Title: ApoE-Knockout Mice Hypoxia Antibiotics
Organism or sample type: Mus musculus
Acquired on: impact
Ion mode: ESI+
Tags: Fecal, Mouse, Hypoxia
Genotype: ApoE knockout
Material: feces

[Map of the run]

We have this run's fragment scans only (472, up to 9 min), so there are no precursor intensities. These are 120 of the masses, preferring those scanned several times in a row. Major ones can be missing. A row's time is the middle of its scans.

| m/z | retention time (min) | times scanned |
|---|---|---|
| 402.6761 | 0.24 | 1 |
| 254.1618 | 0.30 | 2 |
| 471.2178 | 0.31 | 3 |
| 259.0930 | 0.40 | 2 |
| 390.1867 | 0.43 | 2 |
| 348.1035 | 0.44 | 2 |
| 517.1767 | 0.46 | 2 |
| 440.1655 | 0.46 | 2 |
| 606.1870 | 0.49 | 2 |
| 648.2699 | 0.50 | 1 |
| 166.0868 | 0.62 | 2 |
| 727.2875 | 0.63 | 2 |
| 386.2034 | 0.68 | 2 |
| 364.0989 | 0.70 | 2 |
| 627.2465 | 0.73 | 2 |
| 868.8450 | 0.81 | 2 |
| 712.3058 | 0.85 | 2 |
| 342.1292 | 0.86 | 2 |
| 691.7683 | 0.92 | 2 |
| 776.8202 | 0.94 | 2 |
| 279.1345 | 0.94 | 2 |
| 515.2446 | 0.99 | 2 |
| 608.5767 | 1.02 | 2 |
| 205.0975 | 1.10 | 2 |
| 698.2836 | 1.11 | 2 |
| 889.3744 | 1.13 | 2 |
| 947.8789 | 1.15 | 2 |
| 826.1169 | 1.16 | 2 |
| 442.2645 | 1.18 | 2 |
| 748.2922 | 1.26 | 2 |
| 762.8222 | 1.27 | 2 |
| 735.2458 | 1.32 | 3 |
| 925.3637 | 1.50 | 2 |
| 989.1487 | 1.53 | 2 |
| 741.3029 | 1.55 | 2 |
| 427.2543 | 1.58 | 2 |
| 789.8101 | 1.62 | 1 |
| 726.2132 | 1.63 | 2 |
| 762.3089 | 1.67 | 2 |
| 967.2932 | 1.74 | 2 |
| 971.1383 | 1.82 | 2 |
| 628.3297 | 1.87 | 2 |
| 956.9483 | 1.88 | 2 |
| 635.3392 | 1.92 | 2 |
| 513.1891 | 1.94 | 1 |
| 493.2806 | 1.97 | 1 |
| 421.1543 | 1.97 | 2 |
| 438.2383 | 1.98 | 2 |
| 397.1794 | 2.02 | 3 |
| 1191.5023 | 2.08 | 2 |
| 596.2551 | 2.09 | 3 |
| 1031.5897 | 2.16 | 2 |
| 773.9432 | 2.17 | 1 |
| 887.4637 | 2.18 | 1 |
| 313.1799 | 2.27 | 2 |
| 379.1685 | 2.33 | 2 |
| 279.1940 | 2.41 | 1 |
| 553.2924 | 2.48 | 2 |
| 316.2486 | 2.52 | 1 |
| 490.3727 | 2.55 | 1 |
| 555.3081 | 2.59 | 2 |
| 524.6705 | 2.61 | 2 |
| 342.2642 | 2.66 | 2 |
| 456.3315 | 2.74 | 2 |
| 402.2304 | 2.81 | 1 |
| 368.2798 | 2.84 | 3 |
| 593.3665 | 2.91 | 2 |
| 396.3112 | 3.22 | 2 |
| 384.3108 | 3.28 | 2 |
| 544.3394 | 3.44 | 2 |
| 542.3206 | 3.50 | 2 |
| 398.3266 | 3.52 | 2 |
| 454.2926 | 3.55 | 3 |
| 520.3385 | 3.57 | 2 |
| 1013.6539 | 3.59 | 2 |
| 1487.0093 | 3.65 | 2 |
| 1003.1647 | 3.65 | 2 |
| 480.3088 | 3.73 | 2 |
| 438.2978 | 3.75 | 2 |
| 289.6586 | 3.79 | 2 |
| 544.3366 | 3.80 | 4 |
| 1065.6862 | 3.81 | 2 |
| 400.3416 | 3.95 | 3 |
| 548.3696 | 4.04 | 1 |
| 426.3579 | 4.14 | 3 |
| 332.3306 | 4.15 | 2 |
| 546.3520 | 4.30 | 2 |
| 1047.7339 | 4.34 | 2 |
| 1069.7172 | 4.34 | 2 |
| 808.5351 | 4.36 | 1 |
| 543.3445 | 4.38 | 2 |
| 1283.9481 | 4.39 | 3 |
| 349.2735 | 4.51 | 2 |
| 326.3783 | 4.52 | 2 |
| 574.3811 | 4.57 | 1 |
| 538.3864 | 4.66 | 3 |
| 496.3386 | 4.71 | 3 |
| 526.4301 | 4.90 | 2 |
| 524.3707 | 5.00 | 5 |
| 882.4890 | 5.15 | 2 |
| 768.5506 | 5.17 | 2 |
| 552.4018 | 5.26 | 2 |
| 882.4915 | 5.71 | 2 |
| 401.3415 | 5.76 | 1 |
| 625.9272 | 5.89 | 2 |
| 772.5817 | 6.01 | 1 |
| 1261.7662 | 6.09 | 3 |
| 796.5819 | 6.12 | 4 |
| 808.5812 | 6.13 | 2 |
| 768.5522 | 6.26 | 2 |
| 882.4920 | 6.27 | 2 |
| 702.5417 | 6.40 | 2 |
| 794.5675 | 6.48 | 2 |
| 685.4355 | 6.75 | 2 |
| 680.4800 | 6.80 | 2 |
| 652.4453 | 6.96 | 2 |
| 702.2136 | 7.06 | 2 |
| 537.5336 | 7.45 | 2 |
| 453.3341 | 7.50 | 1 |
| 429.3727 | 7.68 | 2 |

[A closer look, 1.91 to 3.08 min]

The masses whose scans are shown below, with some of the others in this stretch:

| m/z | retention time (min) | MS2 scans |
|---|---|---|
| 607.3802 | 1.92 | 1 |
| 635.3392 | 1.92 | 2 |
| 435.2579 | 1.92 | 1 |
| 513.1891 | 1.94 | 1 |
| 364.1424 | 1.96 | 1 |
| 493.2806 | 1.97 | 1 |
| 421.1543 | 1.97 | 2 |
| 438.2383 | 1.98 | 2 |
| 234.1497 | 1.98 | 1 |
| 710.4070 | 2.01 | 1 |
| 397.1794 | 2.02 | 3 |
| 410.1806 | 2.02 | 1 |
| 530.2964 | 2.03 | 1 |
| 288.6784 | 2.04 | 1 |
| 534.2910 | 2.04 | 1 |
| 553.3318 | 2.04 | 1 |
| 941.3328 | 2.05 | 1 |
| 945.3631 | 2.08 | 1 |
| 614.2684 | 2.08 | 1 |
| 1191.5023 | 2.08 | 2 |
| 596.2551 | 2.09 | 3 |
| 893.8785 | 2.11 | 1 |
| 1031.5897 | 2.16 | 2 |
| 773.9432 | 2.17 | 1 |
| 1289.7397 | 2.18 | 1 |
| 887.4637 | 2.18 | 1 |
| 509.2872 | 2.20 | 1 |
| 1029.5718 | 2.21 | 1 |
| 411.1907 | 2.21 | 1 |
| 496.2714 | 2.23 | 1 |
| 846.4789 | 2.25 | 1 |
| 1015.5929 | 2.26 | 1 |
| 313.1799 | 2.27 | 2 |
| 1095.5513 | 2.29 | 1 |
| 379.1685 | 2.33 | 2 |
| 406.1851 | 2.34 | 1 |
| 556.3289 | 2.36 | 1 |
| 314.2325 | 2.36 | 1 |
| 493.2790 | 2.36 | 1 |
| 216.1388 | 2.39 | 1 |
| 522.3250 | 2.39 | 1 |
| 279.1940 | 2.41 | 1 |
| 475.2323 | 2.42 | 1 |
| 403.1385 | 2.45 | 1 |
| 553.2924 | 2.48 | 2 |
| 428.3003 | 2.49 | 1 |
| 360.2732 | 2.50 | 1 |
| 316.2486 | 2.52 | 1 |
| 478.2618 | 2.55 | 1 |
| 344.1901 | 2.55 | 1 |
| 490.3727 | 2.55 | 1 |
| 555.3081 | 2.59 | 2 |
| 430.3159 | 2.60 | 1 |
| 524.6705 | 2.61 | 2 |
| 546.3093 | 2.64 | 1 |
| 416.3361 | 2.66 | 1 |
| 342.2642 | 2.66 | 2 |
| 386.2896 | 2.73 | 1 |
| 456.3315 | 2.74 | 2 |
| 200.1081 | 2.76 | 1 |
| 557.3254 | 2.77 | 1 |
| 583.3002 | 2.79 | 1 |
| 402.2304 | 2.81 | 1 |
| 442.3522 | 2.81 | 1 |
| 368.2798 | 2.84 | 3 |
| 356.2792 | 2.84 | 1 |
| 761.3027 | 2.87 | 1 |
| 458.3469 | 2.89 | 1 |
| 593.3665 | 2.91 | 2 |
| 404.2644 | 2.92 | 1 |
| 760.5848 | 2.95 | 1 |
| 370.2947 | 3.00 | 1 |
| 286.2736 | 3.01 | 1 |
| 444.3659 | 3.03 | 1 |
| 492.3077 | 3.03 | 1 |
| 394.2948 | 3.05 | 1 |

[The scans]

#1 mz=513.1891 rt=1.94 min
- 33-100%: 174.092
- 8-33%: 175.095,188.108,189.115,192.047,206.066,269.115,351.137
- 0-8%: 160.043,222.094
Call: Tentative composition C26H30ClN4O5+. (p = 0.57).
Assigned peaks:
  174.092 C11H12NO+
  188.108 C12H14NO+
  189.115 C9H18ClN2+
  351.137 C20H20ClN4+

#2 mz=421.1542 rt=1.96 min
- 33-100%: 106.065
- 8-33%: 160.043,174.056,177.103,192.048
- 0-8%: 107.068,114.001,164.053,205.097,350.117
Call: Tentatively CC(N)C(=O)NC(C(=O)NC1C(=O)N2C1SC(C)(C)C2C(=O)O)c1ccccc1 or a related isomer (C19H24N4O5S, [M+H]+). (p = 0.63).
Assigned peaks:
  106.065 C7H8N+
  114.001 C4H4NOS+
  160.043 C6H10NO2S+
  164.053 C9H10NS+
  174.056 C10H8NO2+
  177.103 C10H13N2O+
  192.048 C10H10NOS+
  350.117 C16H20N3O4S+ (C3H5NO lost)

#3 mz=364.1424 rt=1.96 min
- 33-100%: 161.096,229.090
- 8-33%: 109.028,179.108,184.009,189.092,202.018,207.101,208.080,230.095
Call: Ion C15H26NO7S+, likely [M+H]+ of C15H25NO7S; structure open. (p = 0.88).
Assigned peaks:
  109.028 C6H5O2+
  161.096 C11H13O+
  202.018 C7H8NO4S+
  207.101 C12H15O3+
  229.090 C11H17O3S+
Ranked candidates for C15H25NO7S [M+H]+:
  NC(CSC(CC(=O)CCCCCCCC(=O)O)C(=O)O)C(=O)O (in silico): 0.12
  NC(CSC(CC(=O)O)C(=O)CCCCCCCC(=O)O)C(=O)O (in silico): 0.03
  none of these: 0.85

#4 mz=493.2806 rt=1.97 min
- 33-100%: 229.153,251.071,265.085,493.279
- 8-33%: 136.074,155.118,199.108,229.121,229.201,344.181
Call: Tentative composition C28H37N4O4+. (p = 0.69).
Assigned peaks:
  136.074 C6H8N4+•
  155.118 C8H15N2O+
  199.108 C9H15N2O3+
  229.121 C13H15N3O+•
  229.153 C11H21N2O3+
  229.201 C11H25N4O+
  251.071 C16H11O3+
  265.085 C17H13O3+
  493.279 C28H37N4O4+ (precursor)
Ranked candidates for C28H36N4O4 [M+H]+:
  O=C1C2c3cc(ccc3OC2c2ccc(O)cc2)C2CC(O)=NCCCN1CCCCNCCCN2: 0.15
  O=C1CC2NCCCNCCCCN(CCCN1)C(=O)C1c3c(cccc32)OC1c1ccc(O)cc1: 0.04
  O=C1CC2NCCCNCCCCN(CCCN1)C(=O)C=Cc1ccc(O)c(c1)Oc1ccc2cc1: 0.04
  none of these: 0.77

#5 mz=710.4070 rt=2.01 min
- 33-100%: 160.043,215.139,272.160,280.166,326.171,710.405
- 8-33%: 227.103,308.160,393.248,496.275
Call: Tentatively CC(C)CC(NC(=O)C(NC(=O)C1CCCN1C(=O)C(N)CCC(=O)O)C(C)C)C(=O)NCC(=O)N1CCCC1C(=O)NC(C(=O)O)C(C)C or a related isomer (C33H55N7O10, [M+H]+). (p = 0.65). Class: Polypeptides.
Assigned peaks:
  215.139 C10H19N2O3+
  280.166 C14H22N3O3+
  710.405 C33H56N7O10+ (precursor)

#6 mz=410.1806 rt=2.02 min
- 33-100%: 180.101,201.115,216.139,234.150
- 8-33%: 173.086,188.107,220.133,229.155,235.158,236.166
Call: Ion C20H28NO8+, likely [M+H]+ of C20H27NO8; structure open. (p = 0.70).
Assigned peaks:
  180.101 C10H14NO2+
  188.107 C12H14NO+
  201.115 C13H15NO+•
  216.139 C14H18NO+
  220.133 C13H18NO2+
  234.150 C14H20NO2+
  235.158 C14H21NO2+•
  236.166 C14H22NO2+
Ranked candidates for C20H27NO8 [M+H]+:
  CC(C)CCC1=CC2C(=NC(CO)=C2OC(=O)C2OC(O)(CO)C(O)C2O)C=C1: 0.16
  CC(C)CCc1ccc2[nH]c(CO)c(OC(=O)C3OC(O)(CO)C(O)C3O)c2c1: 0.13
  none of these: 0.71

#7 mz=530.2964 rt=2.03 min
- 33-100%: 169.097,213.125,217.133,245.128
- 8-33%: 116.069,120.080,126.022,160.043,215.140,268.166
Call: Tentatively CC(NC(=O)C(N)C(C)C)C(=O)N1CCCC1C(=O)NC(Cc1ccccc1)C(=O)N1CCCC1C(=O)O or a related isomer (C27H39N5O6, [M+H]+). (p = 0.51).
Assigned peaks:
  120.080 C8H10N+
  169.097 C8H13N2O2+
  213.125 C13H15N3+•
  215.140 C13H17N3+•
  217.133 C13H17N2O+
  245.128 C14H17N2O2+
  268.166 C13H22N3O3+
Ranked candidates for C27H39N5O6 [M+H]+:
  CC(NC(=O)C(N)C(C)C)C(=O)N1CCCC1C(=O)NC(Cc1ccccc1)C(=O)N1CCCC1C(=O)O: 0.44
  CC(NC(=O)C1CCCN1C(=O)C(N)Cc1ccccc1)C(=O)NC(C(=O)N1CCCC1C(=O)O)C(C)C (in silico): 0.04
  none of these: 0.52

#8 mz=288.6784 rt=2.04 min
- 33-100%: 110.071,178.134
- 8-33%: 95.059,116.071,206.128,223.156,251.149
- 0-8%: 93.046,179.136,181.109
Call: No annotation.

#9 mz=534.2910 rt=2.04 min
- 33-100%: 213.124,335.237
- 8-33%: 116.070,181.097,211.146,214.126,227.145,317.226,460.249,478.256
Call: Ion C26H40N5O7+, likely [M+H]+ of C26H39N5O7; structure open. (p = 0.71).
Assigned peaks:
  116.070 C5H10NO2+
  181.097 C9H13N2O2+
  213.124 C10H17N2O3+
  478.256 C24H36N3O7+ (C2H4N2 lost)
Ranked candidates for C26H39N5O7 [M+H]+:
  CC(C)CC(NC(=O)C1CCCN1C(=O)C1CCC(=O)N1)C(=O)N1CCCC1C(=O)N1CCCC1C(=O)O (in silico): 0.07
  CCC(C)C(NC(=O)C1CCCN1C(=O)C1CCC(=O)N1)C(=O)N1CCCC1C(=O)N1CCCC1C(=O)O (in silico): 0.05
  none of these: 0.88

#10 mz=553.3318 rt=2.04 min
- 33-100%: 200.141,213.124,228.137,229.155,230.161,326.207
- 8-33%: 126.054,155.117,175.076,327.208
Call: Ion C26H45N6O7+, likely [M+H]+ of C26H44N6O7; structure open. (p = 0.85). Class: Polypeptides. A better scan would help confirm this.
Assigned peaks:
  126.054 C6H8NO2+
  155.117 C8H15N2O+
  175.076 C11H11O2+
  213.124 C10H17N2O3+
  229.155 C11H21N2O3+
  326.207 C16H28N3O4+
Ranked candidates for C26H44N6O7 [M+H]+:
  CCC(C)C(NC(=O)C(N)CC(N)=O)C(=O)N1CCCC1C(=O)N1CCCC1C(=O)NC(CC(C)C)C(=O)O: 0.29
  CCC(C)C(NC(=O)C1CCCN1C(=O)C1CCCN1C(=O)C(NC(=O)C(N)CC(N)=O)C(C)CC)C(=O)O (in silico): 0.06
  none of these: 0.65

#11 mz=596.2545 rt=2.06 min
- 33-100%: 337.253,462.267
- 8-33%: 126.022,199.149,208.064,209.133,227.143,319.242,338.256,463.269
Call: Tentatively 3-Sulfocholyltaurine, CC(CCC(=O)NCCS(=O)(=O)O)C1CCC2C3C(O)CC4CC(OS(=O)(=O)O)CCC4(C)C3CC(O)C12C or a related isomer (C26H45NO10S2, [M+H]+). (p = 0.53).
Assigned peaks:
  126.022 C2H8NO3S+
  199.149 C15H19+
  208.064 C7H14NO4S+
  209.133 C16H17+
  227.143 C16H19O+
  319.242 C24H31+
  337.253 C24H33O+
  462.267 C22H40NO9+
Ranked candidates for C26H45NO10S2 [M+H]+:
  3-Sulfocholyltaurine, CC(CCC(=O)NCCS(=O)(=O)O)C1CCC2C3C(O)CC4CC(OS(=O)(=O)O)CCC4(C)C3CC(O)C12C: 0.40
  CC(CCC(=O)NCCS(=O)(=O)O)C1CCC2C3C(OS(=O)(=O)O)CC4CC(O)CCC4(C)C3CC(O)C12C: 0.13
  CC(CCC(=O)NCCS(=O)(=O)O)C1CCC2C3C(OS(=O)(=O)O)C(O)C4CC(O)CCC4(C)C3CCC12C: 0.06
  none of these: 0.41

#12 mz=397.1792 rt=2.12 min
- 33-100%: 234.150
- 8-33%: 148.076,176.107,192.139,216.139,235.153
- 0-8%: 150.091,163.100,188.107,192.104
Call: Tentative composition C19H29N2O5S+. (p = 0.56).
Assigned peaks:
  148.076 C9H10NO+
  150.091 C9H12NO+
  176.107 C11H14NO+
  188.107 C12H14NO+
  192.139 C12H18NO+
  216.139 C14H18NO+
  234.150 C14H20NO2+

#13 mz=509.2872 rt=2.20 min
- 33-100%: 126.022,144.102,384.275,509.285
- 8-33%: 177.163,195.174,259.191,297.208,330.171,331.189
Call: Unassigned.

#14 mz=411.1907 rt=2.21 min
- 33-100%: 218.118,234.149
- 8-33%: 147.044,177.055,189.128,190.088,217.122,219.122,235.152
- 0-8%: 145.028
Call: [M+H]+ of C23H26N2O5; best candidate, uncertain: COc1cc(C=CC(=O)NCCCCNC(=O)C=Cc2ccc(O)cc2)ccc1O. A better scan would help confirm this. (p = 0.67).
Assigned peaks:
  145.028 C9H5O2+
  147.044 C9H7O2+
  177.055 C10H9O3+
  189.128 C13H17O+
  217.122 C14H17O2+
  218.118 C13H16NO2+
  234.149 C14H20NO2+
Ranked candidates for C23H26N2O5 [M+H]+:
  COc1cc(C=CC(=O)NCCCCNC(=O)C=Cc2ccc(O)cc2)ccc1O: 0.67
  none of these: 0.33

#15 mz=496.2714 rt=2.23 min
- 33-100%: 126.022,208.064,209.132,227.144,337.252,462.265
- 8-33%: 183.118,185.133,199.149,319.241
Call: [M+H-H2O]+ of C26H43NO7S; probably CC(CCC(=O)NCCS(=O)(=O)O)C1CCC2C3C(O)CC4CC(O)CCC4(C)C3CC(=O)C12C or a near isomer. (p = 0.75).
Assigned peaks:
  126.022 C2H8NO3S+
  183.118 C14H15+
  185.133 C14H17+
  199.149 C15H19+
  208.064 C7H14NO4S+
  209.132 C16H17+
  227.144 C16H19O+
  319.241 C24H31+
  337.252 C24H33O+

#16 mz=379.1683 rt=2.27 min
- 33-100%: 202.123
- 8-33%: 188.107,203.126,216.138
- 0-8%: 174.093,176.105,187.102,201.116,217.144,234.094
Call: Ion C19H27N2O4S+, likely [M+H]+ of C19H26N2O4S; structure open. A better scan would help confirm this. (p = 0.73).
Assigned peaks:
  188.107 C12H14NO+
  202.123 C13H16NO+
  216.138 C14H18NO+
  234.094 C13H16NOS+

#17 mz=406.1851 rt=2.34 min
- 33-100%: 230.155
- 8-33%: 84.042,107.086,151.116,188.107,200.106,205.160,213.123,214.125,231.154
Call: Tentative composition C21H28NO7+. (p = 0.56).
Assigned peaks:
  107.086 C8H11+
  188.107 C12H14NO+
  200.106 C13H14NO+
  230.155 C15H20NO+

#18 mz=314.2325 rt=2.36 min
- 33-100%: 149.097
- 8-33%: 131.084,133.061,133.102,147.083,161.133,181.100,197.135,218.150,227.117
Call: Composition C17H32NO4+; not identified further.

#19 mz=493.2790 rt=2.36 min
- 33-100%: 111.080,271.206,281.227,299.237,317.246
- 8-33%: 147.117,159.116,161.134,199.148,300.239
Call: Tentative composition C27H41O8+. (p = 0.73). Class: Steroids and steroid derivatives.
Assigned peaks:
  111.080 C7H11O+
  147.117 C11H15+
  159.116 C12H15+
  199.148 C15H19+
  271.206 C19H27O+
  281.227 C21H29+
  299.237 C21H31O+
  317.246 C21H33O2+
Ranked candidates:
  CC(=O)C1CCC2C3CC=C4CC(OC5OC(C(=O)O)C(O)C(O)C5O)CCC4(C)C3CCC12C as [M+H]+ (in silico): 0.09
  17alpha-hydroxypregnanolone glucuronide, CC(=O)C1(O)CCC2C3CCC4CC(OC5OC(C(=O)O)C(O)C(O)C5O)CCC4(C)C3CCC21C as [M+H-H2O]+: 0.03
  none of these: 0.88

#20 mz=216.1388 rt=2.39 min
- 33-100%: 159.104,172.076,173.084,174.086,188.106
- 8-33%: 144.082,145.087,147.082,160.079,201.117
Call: Tentative composition C14H18NO+. (p = 0.81).
Assigned peaks:
  159.104 C11H13N+•
  172.076 C11H10NO+ (C3H8 lost)
  173.084 C11H11NO+•
  188.106 C12H14NO+ (C2H4 lost)
Ranked candidates for C14H17NO [M+H]+:
  2-butan-2-yl-1-methylquinolin-4-one, CCC(C)c1cc(=O)c2ccccc2n1C: 0.13
  2-butyl-1-methylquinolin-4-one, CCCCc1cc(=O)c2ccccc2n1C (in silico): 0.04
  none of these: 0.83

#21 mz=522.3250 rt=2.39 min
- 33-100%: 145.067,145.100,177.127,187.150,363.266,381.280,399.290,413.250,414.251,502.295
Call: Tentative composition C29H48NO5S+. (p = 0.54).
Assigned peaks:
  177.127 C12H17O+
  187.150 C11H23S+
  363.266 C26H35O+
  381.280 C26H37O2+
  413.250 C26H37O2S+

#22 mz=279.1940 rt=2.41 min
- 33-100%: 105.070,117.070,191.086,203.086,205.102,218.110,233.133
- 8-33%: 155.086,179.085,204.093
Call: Fragments with one fitting formula: 117.070 C9H9+, 105.070 C8H9+.

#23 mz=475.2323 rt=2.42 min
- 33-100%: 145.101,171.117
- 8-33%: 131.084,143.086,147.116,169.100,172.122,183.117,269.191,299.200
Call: Ion C26H35O8+, likely [M+H]+ of C26H34O8; structure open. (p = 0.84).
Assigned peaks:
  143.086 C11H11+
  145.101 C11H13+
  147.116 C11H15+
  169.100 C13H13+
  171.117 C13H15+
  183.117 C14H15+
  269.191 C19H25O+
  299.200 C20H27O2+

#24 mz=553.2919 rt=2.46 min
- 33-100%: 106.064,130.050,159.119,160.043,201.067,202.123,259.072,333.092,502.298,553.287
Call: Fragments with one fitting formula: 130.050 C5H8NO3+, 106.064 C7H8N+.

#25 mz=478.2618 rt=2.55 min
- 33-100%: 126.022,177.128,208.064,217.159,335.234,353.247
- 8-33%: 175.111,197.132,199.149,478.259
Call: Ion C26H40NO5S+, likely [M+H]+ of C26H39NO5S; structure open. (p = 0.89).
Assigned peaks:
  126.022 C2H8NO3S+
  175.111 C12H15O+
  177.128 C12H17O+
  197.132 C15H17+
  199.149 C15H19+
  208.064 C7H14NO4S+
  217.159 C15H21O+
  353.247 C24H33O2+
  478.259 C26H40NO5S+ (precursor)
Ranked candidates:
  CC(CCC(=O)NCCS(=O)(=O)O)C1CCC2C3C=CC4=CC(=O)CCC4(C)C3CCC12C as [M+H]+ (in silico): 0.17
  CC(CCC(=O)NCCS(=O)(=O)O)C1CCC2C3C(O)CC4=CC(=O)CCC4(C)C3CCC12C as [M+H-H2O]+: 0.06
  none of these: 0.77

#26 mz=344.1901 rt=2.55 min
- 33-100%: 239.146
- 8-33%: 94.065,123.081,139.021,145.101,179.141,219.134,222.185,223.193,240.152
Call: Tentative composition C17H30NO4S+. A better scan would help confirm this. (p = 0.66).
Assigned peaks:
  94.065 C6H8N+
  123.081 C8H11O+
  139.021 C7H7OS+
  145.101 C11H13+
  222.185 C14H24NO+
  239.146 C14H23OS+
  240.152 C17H20O+•

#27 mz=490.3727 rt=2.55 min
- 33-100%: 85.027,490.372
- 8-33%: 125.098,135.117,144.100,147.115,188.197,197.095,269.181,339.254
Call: Tentative composition C26H52NO7+. A better scan would help confirm this.

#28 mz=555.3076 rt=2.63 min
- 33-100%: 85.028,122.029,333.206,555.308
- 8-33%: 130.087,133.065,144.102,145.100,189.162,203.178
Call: Fragments with one fitting formula: 130.087 C6H12NO2+, 85.028 C4H5O2+.

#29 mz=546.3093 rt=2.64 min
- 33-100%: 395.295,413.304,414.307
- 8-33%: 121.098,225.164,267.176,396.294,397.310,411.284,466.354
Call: Composition C27H48NO8S+; not identified further. This ion alone may not settle the call.

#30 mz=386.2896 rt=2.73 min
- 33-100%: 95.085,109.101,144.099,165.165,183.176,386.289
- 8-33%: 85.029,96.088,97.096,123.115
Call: Composition C21H40NO5+; not identified further. A better scan would help confirm this. (p = 0.94).
Assigned peaks:
  85.029 C4H5O2+
  95.085 C7H11+
  109.101 C8H13+
  386.289 C21H40NO5+ (precursor)

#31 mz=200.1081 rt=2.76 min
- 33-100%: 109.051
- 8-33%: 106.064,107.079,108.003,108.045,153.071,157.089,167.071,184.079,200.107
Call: Ion C13H14NO+, likely [M+H]+ of C13H13NO; structure open. A better scan would help confirm this. (p = 0.84).
Assigned peaks:
  108.045 C6H6NO+ (C7H8 lost)
  109.051 C6H7NO+•
  200.107 C13H14NO+ (precursor)

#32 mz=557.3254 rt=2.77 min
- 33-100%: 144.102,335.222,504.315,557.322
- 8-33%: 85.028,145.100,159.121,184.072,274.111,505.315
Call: Fragments with one fitting formula: 145.100 C11H13+, 85.028 C4H5O2+.

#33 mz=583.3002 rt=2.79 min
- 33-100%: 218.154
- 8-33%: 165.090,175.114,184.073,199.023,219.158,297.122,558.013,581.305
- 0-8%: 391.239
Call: No annotation.

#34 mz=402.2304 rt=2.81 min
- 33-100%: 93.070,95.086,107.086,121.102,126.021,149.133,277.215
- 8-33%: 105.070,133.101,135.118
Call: A weak lead: FA 18:3;O amide of taurine, C20H35NO5S, [M+H]+. (p = 0.59).
Assigned peaks:
  93.070 C7H9+
  95.086 C7H11+
  105.070 C8H9+
  107.086 C8H11+
  121.102 C9H13+
  126.021 C2H8NO3S+
  133.101 C10H13+
  135.118 C10H15+
  277.215 C18H29O2+

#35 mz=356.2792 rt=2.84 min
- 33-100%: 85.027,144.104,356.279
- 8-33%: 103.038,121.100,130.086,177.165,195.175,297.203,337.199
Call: Tentative composition C20H38NO4+.

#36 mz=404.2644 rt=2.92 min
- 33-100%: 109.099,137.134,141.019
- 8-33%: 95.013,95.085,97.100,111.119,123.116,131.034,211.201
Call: Tentative composition C20H38NO7+. A better scan would help confirm this.

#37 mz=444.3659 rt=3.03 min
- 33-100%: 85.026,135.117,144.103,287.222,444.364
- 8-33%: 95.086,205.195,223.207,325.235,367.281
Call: Fragments with one fitting formula: 135.117 C10H15+, 95.086 C7H11+.

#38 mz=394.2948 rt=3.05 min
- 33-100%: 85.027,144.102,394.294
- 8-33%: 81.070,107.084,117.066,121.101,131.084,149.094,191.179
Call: Tentative composition C23H40NO4+. A better scan would help confirm this.

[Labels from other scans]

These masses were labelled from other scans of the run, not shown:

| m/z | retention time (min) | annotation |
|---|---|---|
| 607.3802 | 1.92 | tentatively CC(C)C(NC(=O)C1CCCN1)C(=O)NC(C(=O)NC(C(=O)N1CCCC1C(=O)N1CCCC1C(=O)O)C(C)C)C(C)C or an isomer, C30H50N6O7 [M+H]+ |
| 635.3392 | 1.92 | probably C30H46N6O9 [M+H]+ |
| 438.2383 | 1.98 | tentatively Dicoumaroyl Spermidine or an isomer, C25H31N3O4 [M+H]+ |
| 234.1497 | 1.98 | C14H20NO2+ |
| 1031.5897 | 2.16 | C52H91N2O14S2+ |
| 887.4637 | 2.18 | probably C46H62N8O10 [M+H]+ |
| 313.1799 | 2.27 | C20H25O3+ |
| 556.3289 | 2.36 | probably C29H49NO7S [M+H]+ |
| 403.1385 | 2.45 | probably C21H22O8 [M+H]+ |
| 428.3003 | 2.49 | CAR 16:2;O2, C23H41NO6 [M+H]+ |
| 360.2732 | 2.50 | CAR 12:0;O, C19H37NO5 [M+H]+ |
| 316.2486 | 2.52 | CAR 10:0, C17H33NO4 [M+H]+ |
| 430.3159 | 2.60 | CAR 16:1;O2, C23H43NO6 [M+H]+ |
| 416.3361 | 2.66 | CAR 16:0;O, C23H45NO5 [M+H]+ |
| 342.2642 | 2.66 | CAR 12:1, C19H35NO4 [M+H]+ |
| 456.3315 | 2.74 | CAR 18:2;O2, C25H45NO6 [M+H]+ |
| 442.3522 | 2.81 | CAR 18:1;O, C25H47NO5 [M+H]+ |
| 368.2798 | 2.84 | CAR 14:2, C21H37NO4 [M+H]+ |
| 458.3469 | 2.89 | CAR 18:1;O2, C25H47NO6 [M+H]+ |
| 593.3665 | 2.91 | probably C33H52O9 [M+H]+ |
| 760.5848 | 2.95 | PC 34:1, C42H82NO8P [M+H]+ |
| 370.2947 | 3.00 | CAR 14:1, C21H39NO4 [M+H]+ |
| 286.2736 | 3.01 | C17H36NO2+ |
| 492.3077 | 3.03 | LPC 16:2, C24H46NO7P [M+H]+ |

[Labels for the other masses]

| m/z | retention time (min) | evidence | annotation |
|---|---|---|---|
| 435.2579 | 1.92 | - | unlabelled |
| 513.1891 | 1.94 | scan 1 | tentatively C26H30ClN4O5+ |
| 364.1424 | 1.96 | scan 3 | probably C15H25NO7S [M+H]+ |
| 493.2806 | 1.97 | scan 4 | tentatively C28H37N4O4+ |
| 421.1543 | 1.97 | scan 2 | tentatively CC(N)C(=O)NC(C(=O)NC1C(=O)N2C1SC(C)(C)C2C(=O)O)c1ccccc1 or an isomer, C19H24N4O5S [M+H]+ |
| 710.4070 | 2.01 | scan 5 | tentatively CC(C)CC(NC(=O)C(NC(=O)C1CCCN1C(=O)C(N)CCC(=O)O)C(C)C)C(=O)NCC(=O)N1CCCC1C(=O)NC(C(=O)O)C(C)C or an isomer, C33H55N7O10 [M+H]+ |
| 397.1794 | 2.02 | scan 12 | tentatively C19H29N2O5S+ |
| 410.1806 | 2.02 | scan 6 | probably C20H27NO8 [M+H]+ |
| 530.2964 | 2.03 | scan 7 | tentatively CC(NC(=O)C(N)C(C)C)C(=O)N1CCCC1C(=O)NC(Cc1ccccc1)C(=O)N1CCCC1C(=O)O or an isomer, C27H39N5O6 [M+H]+ |
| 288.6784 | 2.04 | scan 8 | unlabelled |
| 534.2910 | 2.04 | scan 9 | probably C26H39N5O7 [M+H]+ |
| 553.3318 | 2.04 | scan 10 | probably C26H44N6O7 [M+H]+ |
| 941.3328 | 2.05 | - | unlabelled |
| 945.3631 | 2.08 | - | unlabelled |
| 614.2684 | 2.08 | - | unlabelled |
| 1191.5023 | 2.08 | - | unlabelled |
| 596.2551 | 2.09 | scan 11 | tentatively 3-Sulfocholyltaurine or an isomer, C26H45NO10S2 [M+H]+ |
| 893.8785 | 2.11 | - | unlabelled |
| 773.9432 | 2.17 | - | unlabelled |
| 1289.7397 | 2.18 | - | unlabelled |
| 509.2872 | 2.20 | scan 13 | unlabelled |
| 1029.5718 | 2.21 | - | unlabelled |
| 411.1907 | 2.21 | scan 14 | tentatively COc1cc(C=CC(=O)NCCCCNC(=O)C=Cc2ccc(O)cc2)ccc1O, C23H26N2O5 [M+H]+ |
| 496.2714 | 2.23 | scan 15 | likely CC(CCC(=O)NCCS(=O)(=O)O)C1CCC2C3C(O)CC4CC(O)CCC4(C)C3CC(=O)C12C or an isomer, C26H43NO7S [M+H-H2O]+ |
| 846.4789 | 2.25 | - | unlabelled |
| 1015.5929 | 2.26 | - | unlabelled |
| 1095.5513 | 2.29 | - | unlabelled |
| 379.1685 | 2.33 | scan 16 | probably C19H26N2O4S [M+H]+ |
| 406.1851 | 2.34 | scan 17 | tentatively C21H28NO7+ |
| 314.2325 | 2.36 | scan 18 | probably C17H32NO4+ |
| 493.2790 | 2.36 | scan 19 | tentatively C27H41O8+ |
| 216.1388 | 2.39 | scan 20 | tentatively C14H18NO+ |
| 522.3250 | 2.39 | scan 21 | tentatively C29H48NO5S+ |
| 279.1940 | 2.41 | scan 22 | unlabelled |
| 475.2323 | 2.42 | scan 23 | probably C26H34O8 [M+H]+ |
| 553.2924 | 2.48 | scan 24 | unlabelled |
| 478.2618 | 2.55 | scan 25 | probably C26H39NO5S [M+H]+ |
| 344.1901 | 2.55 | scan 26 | tentatively C17H30NO4S+ |
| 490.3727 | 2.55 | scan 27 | tentatively C26H52NO7+ |
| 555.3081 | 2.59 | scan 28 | unlabelled |
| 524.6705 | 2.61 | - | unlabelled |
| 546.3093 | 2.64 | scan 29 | probably C27H48NO8S+ |
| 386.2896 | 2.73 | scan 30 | probably C21H40NO5+ |
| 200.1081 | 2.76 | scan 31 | probably C13H13NO [M+H]+ |
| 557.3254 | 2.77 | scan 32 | unlabelled |
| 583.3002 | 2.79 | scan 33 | unlabelled |
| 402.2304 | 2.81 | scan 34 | tentatively FA 18:3;O amide of taurine, C20H35NO5S [M+H]+ |
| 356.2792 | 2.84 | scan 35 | tentatively C20H38NO4+ |
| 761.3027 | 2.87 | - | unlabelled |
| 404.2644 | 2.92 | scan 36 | tentatively C20H38NO7+ |
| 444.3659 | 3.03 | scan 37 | unlabelled |
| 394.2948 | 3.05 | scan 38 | tentatively C23H40NO4+ |